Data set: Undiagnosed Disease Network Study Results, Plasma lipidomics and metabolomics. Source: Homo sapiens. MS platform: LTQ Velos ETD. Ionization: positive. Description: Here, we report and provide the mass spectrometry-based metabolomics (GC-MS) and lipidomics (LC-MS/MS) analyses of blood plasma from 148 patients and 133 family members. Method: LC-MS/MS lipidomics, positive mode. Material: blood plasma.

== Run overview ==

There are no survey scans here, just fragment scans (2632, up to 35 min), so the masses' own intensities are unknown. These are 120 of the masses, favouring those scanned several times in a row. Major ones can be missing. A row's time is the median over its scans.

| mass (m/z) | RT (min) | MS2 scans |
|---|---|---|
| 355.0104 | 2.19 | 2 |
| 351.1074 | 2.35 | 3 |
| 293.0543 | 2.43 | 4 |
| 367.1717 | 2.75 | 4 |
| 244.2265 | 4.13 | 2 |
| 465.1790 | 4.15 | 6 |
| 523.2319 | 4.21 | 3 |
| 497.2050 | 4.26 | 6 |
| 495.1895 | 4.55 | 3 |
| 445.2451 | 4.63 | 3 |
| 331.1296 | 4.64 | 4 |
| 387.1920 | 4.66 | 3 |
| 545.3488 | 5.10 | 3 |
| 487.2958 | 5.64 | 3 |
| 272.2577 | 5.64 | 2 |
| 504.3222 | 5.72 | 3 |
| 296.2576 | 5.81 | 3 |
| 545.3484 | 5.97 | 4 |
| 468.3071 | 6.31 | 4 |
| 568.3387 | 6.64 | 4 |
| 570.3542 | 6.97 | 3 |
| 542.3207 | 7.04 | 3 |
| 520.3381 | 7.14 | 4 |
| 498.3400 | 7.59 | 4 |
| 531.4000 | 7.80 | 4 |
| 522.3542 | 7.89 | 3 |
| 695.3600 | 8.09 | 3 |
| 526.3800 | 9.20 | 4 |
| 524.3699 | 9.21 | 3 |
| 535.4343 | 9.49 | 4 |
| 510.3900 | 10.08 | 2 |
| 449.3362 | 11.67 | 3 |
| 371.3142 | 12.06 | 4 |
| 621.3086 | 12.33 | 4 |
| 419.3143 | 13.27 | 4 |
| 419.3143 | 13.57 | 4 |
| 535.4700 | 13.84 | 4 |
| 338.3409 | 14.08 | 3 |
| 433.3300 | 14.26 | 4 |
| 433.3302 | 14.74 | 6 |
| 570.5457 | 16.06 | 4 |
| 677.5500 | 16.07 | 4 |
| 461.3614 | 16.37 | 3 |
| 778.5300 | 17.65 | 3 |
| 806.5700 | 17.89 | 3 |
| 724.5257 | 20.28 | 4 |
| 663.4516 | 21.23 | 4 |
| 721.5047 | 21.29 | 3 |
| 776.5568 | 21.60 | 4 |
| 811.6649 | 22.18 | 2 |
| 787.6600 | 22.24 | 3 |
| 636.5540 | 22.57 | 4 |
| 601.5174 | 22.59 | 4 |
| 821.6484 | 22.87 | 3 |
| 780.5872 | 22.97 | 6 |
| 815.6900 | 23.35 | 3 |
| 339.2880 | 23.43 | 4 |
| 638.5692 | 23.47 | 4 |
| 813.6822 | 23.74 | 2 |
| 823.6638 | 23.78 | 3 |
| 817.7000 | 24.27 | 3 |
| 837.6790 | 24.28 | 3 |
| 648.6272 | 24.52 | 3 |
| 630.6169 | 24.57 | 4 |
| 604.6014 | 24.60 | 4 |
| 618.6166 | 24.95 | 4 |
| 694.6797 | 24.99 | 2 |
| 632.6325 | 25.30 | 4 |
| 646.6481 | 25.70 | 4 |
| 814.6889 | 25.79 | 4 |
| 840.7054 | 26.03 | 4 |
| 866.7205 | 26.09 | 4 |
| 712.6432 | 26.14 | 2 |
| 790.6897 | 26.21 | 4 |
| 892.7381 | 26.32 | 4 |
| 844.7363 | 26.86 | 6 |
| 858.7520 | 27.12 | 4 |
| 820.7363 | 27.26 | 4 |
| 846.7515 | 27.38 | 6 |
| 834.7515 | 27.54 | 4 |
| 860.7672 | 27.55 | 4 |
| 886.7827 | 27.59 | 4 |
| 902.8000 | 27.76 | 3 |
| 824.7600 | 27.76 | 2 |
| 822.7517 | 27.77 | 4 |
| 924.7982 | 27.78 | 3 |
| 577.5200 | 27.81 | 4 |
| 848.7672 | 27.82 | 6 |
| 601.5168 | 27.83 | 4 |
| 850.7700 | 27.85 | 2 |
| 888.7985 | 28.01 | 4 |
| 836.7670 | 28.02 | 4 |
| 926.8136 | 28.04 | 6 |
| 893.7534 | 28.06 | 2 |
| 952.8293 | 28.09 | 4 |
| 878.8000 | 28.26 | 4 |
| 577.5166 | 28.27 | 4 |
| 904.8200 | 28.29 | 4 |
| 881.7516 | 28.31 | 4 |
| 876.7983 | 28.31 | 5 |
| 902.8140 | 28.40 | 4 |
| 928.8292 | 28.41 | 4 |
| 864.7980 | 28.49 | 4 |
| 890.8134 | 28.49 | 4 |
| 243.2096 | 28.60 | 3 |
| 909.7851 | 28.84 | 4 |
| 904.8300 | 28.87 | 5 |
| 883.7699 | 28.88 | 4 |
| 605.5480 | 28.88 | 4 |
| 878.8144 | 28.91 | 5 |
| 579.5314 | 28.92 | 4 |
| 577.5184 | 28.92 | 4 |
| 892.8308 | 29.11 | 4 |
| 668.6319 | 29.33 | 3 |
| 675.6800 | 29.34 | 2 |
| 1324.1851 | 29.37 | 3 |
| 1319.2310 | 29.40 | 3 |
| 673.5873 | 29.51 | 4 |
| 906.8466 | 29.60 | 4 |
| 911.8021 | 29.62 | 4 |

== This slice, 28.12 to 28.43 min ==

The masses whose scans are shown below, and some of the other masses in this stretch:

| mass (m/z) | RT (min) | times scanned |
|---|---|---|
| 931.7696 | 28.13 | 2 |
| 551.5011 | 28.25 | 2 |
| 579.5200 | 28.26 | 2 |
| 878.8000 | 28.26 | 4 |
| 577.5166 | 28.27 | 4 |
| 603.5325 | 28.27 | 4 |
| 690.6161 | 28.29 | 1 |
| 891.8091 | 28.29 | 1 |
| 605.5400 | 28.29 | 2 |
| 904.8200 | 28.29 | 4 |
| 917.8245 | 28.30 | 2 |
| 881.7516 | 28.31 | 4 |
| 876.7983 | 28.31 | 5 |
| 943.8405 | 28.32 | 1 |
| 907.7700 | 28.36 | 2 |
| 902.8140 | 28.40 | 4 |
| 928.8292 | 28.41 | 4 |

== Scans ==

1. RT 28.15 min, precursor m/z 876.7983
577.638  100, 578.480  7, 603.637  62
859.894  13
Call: Ion formula C55H106NO6+; adduct and structure open. This scan alone may not settle the call.

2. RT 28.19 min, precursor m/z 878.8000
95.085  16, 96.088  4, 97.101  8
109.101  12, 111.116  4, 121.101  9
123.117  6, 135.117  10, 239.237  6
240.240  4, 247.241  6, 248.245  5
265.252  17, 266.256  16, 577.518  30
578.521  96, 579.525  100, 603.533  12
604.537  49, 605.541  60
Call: By mass alone: 135.117 C10H15+, 123.117 C9H15+, 121.101 C9H13+, 109.101 C8H13+, 97.101 C7H13+, 95.085 C7H11+. No formula scored well. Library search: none.

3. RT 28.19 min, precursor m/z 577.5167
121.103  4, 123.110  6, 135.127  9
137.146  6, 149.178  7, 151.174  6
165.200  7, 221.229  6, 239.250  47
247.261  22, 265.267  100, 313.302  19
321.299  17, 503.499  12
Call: Ion formula C37H69O4+; adduct and structure open. This scan alone may not settle the call.

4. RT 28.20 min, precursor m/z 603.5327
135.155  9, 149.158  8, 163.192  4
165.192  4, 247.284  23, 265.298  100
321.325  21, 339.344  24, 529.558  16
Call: Ion formula probably C39H71O4+. This scan alone may not settle the call.

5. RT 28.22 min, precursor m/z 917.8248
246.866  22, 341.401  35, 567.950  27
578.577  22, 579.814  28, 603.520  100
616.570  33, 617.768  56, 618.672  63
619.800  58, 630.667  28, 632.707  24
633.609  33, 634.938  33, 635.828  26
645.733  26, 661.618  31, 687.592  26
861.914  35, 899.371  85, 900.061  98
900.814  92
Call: Ion formula probably C57H109N2O6+. This scan alone may not settle the call.

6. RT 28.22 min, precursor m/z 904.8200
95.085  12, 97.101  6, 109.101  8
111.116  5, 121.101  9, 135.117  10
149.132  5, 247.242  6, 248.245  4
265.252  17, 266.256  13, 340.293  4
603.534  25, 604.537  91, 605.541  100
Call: Ion formula probably C57H108NO6+. The selected precursor is its M+2 isotope peak.

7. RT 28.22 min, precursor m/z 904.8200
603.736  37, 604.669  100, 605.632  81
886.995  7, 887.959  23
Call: Ion formula probably C57H108NO6+. The selected precursor is its M+2 isotope peak.

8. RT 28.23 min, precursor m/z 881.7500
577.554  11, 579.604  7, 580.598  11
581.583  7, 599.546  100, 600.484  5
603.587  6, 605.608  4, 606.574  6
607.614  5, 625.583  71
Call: Ion formula C55H102NaO6+; adduct and structure open. This scan alone may not settle the call.

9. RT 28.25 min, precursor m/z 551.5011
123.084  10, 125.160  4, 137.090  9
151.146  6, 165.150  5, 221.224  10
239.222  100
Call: Ion formula C35H67O4+; adduct and structure open. This scan alone may not settle the call.

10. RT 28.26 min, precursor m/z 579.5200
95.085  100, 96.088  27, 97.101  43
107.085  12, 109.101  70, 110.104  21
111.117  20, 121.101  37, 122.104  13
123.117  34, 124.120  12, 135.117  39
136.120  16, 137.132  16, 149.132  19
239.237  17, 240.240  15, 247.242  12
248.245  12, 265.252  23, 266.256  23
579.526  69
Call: By mass alone: 149.132 C11H17+, 137.132 C10H17+, 135.117 C10H15+, 123.117 C9H15+, 121.101 C9H13+, 111.117 C8H15+, 109.101 C8H13+, 107.085 C8H11+, 97.101 C7H13+, 95.085 C7H11+. No formula scored well. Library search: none.

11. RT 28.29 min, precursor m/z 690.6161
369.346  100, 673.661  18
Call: Ion formula probably C47H80NO2+. Much of the strong signal is not assigned to this ion.

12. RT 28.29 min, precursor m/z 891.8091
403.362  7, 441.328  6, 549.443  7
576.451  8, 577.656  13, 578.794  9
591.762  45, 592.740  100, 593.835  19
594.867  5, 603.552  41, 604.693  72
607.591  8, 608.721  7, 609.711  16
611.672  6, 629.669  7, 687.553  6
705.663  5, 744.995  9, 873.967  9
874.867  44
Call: Ion formula probably C55H107N2O6+. Another ion of the same compound would help confirm this.

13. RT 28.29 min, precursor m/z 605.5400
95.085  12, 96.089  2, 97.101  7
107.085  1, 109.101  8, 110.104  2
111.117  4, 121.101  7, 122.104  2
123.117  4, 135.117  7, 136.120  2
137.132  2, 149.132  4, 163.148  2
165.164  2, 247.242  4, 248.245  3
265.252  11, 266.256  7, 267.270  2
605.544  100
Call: By mass alone: 165.164 C12H21+, 163.148 C12H19+, 149.132 C11H17+, 137.132 C10H17+, 135.117 C10H15+, 123.117 C9H15+, 121.101 C9H13+, 111.117 C8H15+, 109.101 C8H13+, 107.085 C8H11+, 97.101 C7H13+, 95.085 C7H11+. Ranked ion formulas (unconfirmed): C41H69N2O+, score 0.10. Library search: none.

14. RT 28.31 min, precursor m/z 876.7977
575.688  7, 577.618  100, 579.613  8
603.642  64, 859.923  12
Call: Ion formula probably C55H106NO6+. This scan alone may not settle the call.

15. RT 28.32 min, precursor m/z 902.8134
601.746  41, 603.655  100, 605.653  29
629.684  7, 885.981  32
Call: Ion formula probably C57H108NO6+.

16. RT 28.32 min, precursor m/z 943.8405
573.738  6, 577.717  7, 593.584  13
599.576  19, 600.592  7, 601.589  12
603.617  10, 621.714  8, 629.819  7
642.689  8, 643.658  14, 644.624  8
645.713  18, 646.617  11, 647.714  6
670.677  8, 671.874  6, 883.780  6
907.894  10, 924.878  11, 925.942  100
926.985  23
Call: Ion formula probably C59H111N2O6+. Another ion of the same compound would help confirm this.

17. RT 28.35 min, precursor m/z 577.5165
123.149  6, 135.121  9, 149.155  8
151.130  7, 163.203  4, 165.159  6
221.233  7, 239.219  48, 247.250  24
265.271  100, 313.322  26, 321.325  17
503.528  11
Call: Ion formula C37H69O4+; adduct and structure open. This scan alone may not settle the call.

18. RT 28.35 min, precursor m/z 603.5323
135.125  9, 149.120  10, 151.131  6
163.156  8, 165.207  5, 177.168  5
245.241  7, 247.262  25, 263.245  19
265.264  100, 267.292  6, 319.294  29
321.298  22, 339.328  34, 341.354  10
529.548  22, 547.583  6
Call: Ion formula probably C39H71O4+.

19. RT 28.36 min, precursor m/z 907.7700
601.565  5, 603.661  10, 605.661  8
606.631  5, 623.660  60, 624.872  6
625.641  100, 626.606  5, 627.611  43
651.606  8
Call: Ion formula C57H104NaO6+; adduct and structure open. This scan alone may not settle the call.

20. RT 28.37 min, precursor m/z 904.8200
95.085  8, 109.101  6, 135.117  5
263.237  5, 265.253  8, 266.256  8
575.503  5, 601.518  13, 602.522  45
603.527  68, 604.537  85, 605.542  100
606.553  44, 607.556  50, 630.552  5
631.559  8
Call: Ion formula C57H108NO6+; adduct and structure open. The selected precursor is its M+2 isotope peak.

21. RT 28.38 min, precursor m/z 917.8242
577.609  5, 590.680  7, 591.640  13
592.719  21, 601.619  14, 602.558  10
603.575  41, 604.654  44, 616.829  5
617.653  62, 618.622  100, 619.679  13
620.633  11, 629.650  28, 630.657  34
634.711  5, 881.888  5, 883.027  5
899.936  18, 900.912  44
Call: Ion formula probably C57H109N2O6+. Another ion of the same compound would help confirm this.

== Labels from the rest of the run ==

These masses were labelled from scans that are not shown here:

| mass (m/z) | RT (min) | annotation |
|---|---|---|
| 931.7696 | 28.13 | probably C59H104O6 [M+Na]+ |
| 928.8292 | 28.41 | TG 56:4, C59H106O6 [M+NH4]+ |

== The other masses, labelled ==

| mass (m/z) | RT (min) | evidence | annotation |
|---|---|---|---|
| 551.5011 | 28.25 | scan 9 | probably C35H67O4+ |
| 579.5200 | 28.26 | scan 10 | not assigned |
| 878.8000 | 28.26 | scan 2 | not assigned |
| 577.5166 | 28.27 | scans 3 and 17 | probably C37H69O4+ |
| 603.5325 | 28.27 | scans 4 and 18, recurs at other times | tentatively C39H71O4+ (perhaps background, or a peak's tail) |
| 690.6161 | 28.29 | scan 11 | tentatively C47H80NO2+ (the spectrum may be mixed) |
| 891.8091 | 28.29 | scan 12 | tentatively C55H107N2O6+ |
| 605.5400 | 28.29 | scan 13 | not assigned |
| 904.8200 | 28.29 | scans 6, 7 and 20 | perhaps an isotope peak of C57H108NO6+ |
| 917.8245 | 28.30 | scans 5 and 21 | tentatively C57H109N2O6+ |
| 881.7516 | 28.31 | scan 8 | probably C55H102NaO6+ |
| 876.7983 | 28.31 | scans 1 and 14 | probably C55H106NO6+ |
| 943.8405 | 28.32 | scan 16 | tentatively C59H111N2O6+ |
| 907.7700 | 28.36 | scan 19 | probably C57H104NaO6+ |
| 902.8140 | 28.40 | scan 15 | tentatively C57H108NO6+ |